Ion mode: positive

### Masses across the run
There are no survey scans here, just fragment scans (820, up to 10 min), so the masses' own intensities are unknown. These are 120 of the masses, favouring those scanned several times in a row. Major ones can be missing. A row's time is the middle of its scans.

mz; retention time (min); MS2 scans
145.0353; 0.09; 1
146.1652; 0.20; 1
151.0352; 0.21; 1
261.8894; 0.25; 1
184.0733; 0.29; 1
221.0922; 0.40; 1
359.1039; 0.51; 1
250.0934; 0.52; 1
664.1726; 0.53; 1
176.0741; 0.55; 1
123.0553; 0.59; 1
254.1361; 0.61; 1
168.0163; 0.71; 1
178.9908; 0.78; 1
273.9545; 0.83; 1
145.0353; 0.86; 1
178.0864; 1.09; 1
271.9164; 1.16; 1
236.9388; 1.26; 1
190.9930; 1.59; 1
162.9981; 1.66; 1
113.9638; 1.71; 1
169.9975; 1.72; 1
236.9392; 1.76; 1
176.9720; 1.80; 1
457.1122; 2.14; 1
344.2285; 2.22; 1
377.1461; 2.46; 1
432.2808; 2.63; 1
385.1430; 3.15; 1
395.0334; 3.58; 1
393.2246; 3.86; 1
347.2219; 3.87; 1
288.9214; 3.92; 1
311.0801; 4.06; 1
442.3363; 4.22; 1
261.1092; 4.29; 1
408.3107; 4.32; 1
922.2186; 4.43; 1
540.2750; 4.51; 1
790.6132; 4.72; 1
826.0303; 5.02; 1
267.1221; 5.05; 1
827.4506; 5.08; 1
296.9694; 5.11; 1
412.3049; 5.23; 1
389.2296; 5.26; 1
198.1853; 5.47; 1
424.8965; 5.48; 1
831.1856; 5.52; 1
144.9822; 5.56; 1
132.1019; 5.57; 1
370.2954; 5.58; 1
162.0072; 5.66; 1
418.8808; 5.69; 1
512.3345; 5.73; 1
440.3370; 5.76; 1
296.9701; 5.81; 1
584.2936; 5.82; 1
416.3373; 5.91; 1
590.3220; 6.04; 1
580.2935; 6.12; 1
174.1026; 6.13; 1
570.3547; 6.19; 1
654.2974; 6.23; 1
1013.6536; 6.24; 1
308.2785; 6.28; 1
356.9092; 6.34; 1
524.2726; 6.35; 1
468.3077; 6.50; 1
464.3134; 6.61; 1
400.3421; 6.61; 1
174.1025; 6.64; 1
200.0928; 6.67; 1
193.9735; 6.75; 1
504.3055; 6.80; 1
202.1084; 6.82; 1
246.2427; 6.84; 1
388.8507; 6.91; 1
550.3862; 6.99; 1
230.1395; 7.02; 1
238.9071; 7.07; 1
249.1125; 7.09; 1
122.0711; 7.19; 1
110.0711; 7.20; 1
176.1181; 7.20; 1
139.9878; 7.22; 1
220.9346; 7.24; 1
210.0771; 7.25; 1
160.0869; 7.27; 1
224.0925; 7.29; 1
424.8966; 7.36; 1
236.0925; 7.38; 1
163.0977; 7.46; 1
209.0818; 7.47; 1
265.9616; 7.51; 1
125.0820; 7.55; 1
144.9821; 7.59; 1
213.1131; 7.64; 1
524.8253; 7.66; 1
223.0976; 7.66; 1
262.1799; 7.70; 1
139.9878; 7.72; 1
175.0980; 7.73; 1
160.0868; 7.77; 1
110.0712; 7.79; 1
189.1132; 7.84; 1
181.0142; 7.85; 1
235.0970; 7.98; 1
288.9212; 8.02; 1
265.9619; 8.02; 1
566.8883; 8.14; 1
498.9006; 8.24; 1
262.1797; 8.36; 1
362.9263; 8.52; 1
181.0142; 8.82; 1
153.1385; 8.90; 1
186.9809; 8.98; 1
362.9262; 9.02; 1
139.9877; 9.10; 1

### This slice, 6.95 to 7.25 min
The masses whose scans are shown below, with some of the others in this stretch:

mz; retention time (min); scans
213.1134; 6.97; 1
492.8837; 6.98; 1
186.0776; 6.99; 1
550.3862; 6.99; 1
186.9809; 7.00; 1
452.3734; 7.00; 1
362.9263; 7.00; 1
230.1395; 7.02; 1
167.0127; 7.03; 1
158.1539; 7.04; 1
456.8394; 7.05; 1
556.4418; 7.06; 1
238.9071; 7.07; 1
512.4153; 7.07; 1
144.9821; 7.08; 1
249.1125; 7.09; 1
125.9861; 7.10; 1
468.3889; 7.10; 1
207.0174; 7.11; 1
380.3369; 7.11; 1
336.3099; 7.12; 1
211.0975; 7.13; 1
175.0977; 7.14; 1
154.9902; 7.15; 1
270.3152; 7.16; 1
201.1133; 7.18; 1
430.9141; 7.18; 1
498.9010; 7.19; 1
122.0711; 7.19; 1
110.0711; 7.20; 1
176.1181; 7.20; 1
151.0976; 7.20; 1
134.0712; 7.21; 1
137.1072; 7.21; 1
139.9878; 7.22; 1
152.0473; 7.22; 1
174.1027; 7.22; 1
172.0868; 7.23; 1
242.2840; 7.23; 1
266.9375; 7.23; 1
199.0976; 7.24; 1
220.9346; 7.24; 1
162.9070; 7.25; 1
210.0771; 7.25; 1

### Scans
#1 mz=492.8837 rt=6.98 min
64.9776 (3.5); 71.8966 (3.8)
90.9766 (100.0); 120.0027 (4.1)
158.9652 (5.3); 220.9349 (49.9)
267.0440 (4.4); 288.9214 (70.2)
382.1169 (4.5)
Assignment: Reads as inorganic or metal-containing ion.

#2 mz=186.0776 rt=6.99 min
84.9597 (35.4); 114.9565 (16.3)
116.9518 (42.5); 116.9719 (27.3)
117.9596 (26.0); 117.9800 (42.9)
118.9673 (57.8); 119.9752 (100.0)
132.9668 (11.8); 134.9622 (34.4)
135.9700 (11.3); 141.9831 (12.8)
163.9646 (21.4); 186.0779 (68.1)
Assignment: Reads as inorganic or metal-containing ion.

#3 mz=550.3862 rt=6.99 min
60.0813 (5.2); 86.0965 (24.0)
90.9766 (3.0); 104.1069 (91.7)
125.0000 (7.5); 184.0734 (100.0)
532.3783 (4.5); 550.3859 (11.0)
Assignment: [M+H]+ of LPC 20:1, C28H56NO7P (rule-based lipid annotation). Double-bond position and branching are not determined.
Peak assignments:
m/z 550.3859 C28H57NO7P+ (precursor)
m/z 532.3783 C28H55NO6P+ loss of H2O
m/z 184.0734 C5H15NO4P+
m/z 125.0000 C2H6O4P+
m/z 104.1069 C5H14NO+
m/z 86.0965 C5H12N+
m/z 60.0813 C3H10N+

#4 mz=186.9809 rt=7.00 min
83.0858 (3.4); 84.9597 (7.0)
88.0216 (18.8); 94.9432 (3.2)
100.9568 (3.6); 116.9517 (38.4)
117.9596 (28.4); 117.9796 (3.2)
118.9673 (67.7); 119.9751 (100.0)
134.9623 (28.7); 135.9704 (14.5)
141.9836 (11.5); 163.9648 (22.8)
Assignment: Reads as inorganic or metal-containing ion.

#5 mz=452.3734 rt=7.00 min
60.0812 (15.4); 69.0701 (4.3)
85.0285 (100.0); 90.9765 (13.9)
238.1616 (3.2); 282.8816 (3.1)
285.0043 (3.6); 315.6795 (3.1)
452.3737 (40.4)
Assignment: Ion formula C27H50NO4+; adduct and structure open.
Peak assignments:
m/z 452.3737 C27H50NO4+ (precursor)
m/z 85.0285 C4H5O2+
m/z 69.0701 C5H9+
m/z 60.0812 C3H10N+

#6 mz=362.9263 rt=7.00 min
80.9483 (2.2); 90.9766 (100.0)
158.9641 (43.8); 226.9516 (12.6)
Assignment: Reads as salt cluster ion.

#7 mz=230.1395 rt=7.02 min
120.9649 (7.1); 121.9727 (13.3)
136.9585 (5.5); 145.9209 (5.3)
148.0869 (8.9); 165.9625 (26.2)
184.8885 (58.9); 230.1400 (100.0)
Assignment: Tentative composition C12H16N5+. This scan alone may not settle the call.

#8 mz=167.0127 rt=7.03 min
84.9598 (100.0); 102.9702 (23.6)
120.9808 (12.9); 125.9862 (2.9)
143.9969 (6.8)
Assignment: Reads as inorganic or metal-containing ion.

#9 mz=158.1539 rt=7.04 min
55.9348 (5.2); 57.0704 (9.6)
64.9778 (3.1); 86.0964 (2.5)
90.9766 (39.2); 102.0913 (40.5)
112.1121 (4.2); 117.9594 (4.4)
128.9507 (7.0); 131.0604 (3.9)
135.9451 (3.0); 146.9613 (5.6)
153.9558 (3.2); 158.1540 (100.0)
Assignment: Tentative composition C9H20NO+. This scan alone may not settle the call.

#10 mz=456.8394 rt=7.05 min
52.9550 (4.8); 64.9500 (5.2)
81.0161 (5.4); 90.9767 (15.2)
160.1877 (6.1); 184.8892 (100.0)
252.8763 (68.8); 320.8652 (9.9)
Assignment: Reads as inorganic or metal-containing ion.

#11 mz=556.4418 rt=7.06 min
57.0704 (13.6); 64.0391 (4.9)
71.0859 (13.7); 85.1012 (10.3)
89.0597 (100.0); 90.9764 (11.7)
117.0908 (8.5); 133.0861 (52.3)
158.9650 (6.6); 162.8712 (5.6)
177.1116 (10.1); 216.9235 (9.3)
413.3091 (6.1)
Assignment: [M+NH4]+ of C28H58O9; probably Octaethylene glycol monododecyl ether, CCCCCCCCCCCCOCCOCCOCCOCCOCCOCCOCCOCCO or a near isomer. Class: Organooxygen compounds.
Peak assignments:
m/z 177.1116 C8H17O4+
m/z 133.0861 C6H13O3+
m/z 117.0908 C6H13O2+
m/z 89.0597 C4H9O2+
m/z 85.1012 C6H13+
m/z 71.0859 C5H11+
m/z 57.0704 C4H9+

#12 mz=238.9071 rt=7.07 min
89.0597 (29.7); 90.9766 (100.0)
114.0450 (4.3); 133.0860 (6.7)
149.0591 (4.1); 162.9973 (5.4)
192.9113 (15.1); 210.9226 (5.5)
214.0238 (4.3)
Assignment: Reads as inorganic or metal-containing ion.

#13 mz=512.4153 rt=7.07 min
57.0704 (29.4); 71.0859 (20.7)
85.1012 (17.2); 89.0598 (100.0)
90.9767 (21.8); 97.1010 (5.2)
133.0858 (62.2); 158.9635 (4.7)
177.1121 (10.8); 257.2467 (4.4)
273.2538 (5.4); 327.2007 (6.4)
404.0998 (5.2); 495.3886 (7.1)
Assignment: [M+NH4]+ of C26H54O8; a weak lead is Dodecylheptaglycol, CCCCCCCCCCCCOCCOCCOCCOCCOCCOCCOCCO or something close to it.
Peak assignments:
m/z 495.3886 C26H55O8+ loss of NH3
m/z 327.2007 C14H31O8+
m/z 257.2467 C16H33O2+
m/z 177.1121 C8H17O4+
m/z 133.0858 C6H13O3+
m/z 97.1010 C7H13+
m/z 89.0598 C4H9O2+
m/z 85.1012 C6H13+
m/z 71.0859 C5H11+
m/z 57.0704 C4H9+

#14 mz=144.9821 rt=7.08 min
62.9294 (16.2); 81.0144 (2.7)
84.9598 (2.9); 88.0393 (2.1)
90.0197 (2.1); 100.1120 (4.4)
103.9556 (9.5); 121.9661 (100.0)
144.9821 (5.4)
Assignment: Reads as inorganic or metal-containing ion.

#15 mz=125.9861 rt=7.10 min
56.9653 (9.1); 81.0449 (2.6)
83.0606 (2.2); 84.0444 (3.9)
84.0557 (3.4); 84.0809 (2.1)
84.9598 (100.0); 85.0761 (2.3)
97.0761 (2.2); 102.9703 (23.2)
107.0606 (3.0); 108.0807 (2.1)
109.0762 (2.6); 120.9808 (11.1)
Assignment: Likely calcium adduct ion: CaC3H4NO2+.

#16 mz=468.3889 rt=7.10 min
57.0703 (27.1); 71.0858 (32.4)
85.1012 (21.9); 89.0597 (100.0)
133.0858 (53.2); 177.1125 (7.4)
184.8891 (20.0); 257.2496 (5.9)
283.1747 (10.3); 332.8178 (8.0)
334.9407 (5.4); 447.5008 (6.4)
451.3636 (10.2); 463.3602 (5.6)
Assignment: Ion C24H54NO7+, likely [M+NH4]+ of C24H50O7; structure open.
Peak assignments:
m/z 451.3636 C24H51O7+ loss of NH3
m/z 283.1747 C12H27O7+
m/z 85.1012 C6H13+
m/z 71.0858 C5H11+
m/z 57.0703 C4H9+
Ranked candidates for C24H50O7 [M+NH4]+:
Hexaethylene glycol monododecyl ether, CCCCCCCCCCCCOCCOCCOCCOCCOCCOCCO 56%
none of these 44%

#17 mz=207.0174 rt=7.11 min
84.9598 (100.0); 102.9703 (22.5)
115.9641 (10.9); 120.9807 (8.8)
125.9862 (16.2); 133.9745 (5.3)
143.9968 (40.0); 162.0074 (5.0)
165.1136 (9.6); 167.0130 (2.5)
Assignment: Reads as inorganic or metal-containing ion.

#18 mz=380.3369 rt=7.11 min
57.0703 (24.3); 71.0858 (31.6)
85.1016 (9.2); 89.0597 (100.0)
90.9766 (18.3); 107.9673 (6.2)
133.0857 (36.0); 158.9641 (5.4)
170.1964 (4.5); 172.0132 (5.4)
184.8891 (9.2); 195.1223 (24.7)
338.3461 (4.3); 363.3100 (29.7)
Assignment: [M+NH4]+ of C20H42O5; a weak lead is 3,6,9,12-Tetraoxatetracosan-1-ol, CCCCCCCCCCCCOCCOCCOCCOCCO or something close to it.
Peak assignments:
m/z 363.3100 C20H43O5+ loss of NH3
m/z 195.1223 C8H19O5+
m/z 85.1016 C6H13+
m/z 71.0858 C5H11+
m/z 57.0703 C4H9+

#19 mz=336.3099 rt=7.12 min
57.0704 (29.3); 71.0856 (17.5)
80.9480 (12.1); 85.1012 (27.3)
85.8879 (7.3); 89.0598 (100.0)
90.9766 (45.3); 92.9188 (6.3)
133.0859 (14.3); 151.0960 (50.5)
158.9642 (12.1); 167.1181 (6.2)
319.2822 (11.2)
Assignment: [M+NH4]+ of C18H38O4; a weak lead is Triethylene Glycol Monododecyl Ether, CCCCCCCCCCCCOCCOCCOCCO or something close to it.
Peak assignments:
m/z 151.0960 C6H15O4+
m/z 85.1012 C6H13+
m/z 71.0856 C5H11+
m/z 57.0704 C4H9+

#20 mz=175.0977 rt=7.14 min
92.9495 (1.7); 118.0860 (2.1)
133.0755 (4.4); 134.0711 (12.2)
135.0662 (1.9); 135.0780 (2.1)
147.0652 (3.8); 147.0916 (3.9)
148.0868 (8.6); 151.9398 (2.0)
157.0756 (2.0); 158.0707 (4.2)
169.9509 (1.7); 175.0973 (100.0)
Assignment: Ion formula C9H11N4+; adduct and structure open. This scan alone may not settle the call.
Peak assignments:
m/z 175.0973 C9H11N4+ (precursor)
m/z 158.0707 C9H8N3+ loss of NH3
m/z 148.0868 C8H10N3+ loss of HCN
m/z 135.0662 C6H7N4+ loss of C3H4
m/z 134.0711 C7H8N3+ loss of C2H3N
m/z 133.0755 C8H9N2+ loss of CH2N2

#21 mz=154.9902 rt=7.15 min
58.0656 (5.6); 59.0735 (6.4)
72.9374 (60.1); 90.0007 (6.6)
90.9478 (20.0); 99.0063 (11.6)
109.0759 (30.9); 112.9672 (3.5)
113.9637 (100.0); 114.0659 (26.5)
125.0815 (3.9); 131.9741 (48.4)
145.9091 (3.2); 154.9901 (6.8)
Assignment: Reads as inorganic or metal-containing ion.

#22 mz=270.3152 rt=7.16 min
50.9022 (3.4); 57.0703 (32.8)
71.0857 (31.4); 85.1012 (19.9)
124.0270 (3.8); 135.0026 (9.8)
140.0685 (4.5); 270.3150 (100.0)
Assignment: Ion formula C18H40N+; adduct and structure open.
Peak assignments:
m/z 270.3150 C18H40N+ (precursor)
m/z 85.1012 C6H13+
m/z 71.0857 C5H11+
m/z 57.0703 C4H9+

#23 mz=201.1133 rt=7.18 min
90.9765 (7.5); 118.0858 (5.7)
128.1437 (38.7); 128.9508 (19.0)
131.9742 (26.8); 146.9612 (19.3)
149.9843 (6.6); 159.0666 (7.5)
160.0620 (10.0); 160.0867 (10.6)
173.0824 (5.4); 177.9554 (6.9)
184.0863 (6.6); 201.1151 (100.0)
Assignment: Neutral losses: NH3 to 184.0863, C2H4 to 173.0824, C3H6 to 159.0666. Low-mass fragments fit 173.0824 C9H9N4+, 160.0867 C9H10N3+, 159.0666 C8H7N4+. Formula: undetermined. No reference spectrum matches.

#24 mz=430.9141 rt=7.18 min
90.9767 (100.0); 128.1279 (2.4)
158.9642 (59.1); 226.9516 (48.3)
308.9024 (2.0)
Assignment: Reads as salt cluster ion.

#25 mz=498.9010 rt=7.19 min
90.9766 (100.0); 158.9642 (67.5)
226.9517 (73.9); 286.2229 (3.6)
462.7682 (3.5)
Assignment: Reads as salt cluster ion.

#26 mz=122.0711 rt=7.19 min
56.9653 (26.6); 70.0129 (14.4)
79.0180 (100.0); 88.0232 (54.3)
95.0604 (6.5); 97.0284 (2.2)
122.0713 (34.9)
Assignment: Tentative composition C6H8N3+. May be an in-source fragment. Much of the strong signal is not assigned to this ion.

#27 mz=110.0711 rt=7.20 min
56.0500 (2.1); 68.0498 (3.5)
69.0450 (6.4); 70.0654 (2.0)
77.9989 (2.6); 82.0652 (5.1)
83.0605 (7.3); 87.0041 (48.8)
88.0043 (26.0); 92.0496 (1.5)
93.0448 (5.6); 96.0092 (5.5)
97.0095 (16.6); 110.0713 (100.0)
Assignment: Tentative composition C5H8N3+. This spectrum alone may not be enough to confirm it.

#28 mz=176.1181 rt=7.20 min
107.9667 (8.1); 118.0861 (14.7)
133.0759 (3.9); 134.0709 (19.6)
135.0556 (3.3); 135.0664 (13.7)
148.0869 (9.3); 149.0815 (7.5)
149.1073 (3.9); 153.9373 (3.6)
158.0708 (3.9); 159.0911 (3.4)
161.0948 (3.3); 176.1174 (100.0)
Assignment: Tentative composition C10H14N3+.

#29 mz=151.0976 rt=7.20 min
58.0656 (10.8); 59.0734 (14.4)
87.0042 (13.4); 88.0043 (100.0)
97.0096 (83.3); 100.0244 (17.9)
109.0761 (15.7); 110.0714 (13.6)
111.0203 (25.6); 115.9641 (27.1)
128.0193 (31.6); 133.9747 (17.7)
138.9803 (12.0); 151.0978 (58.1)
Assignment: Tentative composition C7H11N4+. This spectrum alone may not be enough to confirm it.

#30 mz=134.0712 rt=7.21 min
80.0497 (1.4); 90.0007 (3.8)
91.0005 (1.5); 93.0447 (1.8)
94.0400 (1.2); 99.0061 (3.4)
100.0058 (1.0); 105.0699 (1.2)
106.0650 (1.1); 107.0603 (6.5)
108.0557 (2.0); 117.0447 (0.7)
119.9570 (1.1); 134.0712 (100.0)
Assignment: Tentative composition C7H8N3+.

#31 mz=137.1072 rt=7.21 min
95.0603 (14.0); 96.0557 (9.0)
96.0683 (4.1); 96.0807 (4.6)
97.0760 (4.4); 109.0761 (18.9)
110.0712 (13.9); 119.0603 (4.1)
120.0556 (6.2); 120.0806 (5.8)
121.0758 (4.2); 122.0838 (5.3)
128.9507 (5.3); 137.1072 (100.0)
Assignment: Ion formula C8H13N2+; adduct and structure open.
Peak assignments:
m/z 137.1072 C8H13N2+ (precursor)
m/z 122.0838 C7H10N2+•
m/z 121.0758 C7H9N2+ loss of CH4
m/z 120.0806 C8H10N+ loss of NH3
m/z 109.0761 C6H9N2+ loss of C2H4
m/z 97.0760 C5H9N2+ loss of C3H4
m/z 96.0807 C6H10N+ loss of C2H3N
m/z 95.0603 C5H7N2+ loss of C3H6
Ranked candidates for C8H12N2 [M+H]+:
2-ethyl-3,5-dimethylpyrazine, CCc1ncc(C)nc1C 8%
2,3,5,6-Tetramethylpyrazine, Cc1nc(C)c(C)nc1C 6%
3-Ethyl-2,5-dimethylpyrazine, CCc1nc(C)cnc1C 6%
2-Isopropyl-5-methylpyrazine, Cc1cnc(C(C)C)cn1 4%
5-Ethyl-2,3-dimethylpyrazine, CCc1cnc(C)c(C)n1 3%
none of these 73%

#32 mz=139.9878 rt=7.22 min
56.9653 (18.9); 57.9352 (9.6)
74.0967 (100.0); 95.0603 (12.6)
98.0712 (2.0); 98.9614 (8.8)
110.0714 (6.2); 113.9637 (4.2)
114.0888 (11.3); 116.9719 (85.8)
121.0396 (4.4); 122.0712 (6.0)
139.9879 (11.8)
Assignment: Reads as inorganic or metal-containing ion.

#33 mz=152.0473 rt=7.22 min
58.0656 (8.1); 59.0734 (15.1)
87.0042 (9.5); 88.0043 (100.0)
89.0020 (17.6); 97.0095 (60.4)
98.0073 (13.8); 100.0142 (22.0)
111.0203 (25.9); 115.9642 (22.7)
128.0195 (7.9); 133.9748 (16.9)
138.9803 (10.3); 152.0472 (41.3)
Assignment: Low-mass fragments fit 58.0656 C3H8N+. Formula: undetermined. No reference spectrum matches.

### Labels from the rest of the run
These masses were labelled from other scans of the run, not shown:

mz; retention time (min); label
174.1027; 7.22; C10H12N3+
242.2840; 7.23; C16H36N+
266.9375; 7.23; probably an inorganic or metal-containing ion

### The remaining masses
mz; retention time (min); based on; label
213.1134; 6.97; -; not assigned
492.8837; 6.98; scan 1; probably an inorganic or metal-containing ion
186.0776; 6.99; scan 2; probably an inorganic or metal-containing ion
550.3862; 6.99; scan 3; LPC 20:1, C28H56NO7P [M+H]+
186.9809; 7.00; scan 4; probably an inorganic or metal-containing ion
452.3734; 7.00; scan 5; C27H50NO4+
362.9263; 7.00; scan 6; probably a salt cluster ion
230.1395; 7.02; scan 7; tentatively C12H16N5+
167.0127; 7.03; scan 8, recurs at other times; probably an inorganic or metal-containing ion (perhaps background, or a peak's tail)
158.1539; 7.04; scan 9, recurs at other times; tentatively C9H20NO+ (perhaps background, or a peak's tail)
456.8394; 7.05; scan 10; probably an inorganic or metal-containing ion
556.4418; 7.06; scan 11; likely Octaethylene glycol monododecyl ether or an isomer, C28H58O9 [M+NH4]+, usually a lab contaminant
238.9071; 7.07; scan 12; probably an inorganic or metal-containing ion
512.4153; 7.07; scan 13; tentatively Dodecylheptaglycol or an isomer, C26H54O8 [M+NH4]+, usually a lab contaminant
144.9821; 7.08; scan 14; probably an inorganic or metal-containing ion
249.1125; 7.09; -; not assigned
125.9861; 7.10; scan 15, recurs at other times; probably a calcium adduct ion (perhaps background, or a peak's tail)
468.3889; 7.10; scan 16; probably C24H50O7 [M+NH4]+
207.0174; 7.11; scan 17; probably an inorganic or metal-containing ion
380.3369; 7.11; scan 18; tentatively 3,6,9,12-Tetraoxatetracosan-1-ol or an isomer, C20H42O5 [M+NH4]+, usually a lab contaminant
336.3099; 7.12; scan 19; tentatively Triethylene Glycol Monododecyl Ether or an isomer, C18H38O4 [M+NH4]+, usually a lab contaminant
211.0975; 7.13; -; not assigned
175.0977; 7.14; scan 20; probably C9H11N4+
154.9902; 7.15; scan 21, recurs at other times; probably an inorganic or metal-containing ion (perhaps background, or a peak's tail)
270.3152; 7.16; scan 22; C18H40N+
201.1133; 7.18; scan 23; not assigned
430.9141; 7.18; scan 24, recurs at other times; probably a salt cluster ion (perhaps background, or a peak's tail)
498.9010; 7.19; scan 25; probably a salt cluster ion
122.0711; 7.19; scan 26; tentatively C6H8N3+ (the spectrum may be mixed)
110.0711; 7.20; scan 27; tentatively C5H8N3+
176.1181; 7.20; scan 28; tentatively C10H14N3+
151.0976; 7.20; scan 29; tentatively C7H11N4+
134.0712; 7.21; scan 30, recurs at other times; tentatively C7H8N3+ (perhaps background, or a peak's tail)
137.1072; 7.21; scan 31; C8H13N2+
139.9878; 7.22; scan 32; probably an inorganic or metal-containing ion
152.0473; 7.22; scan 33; not assigned
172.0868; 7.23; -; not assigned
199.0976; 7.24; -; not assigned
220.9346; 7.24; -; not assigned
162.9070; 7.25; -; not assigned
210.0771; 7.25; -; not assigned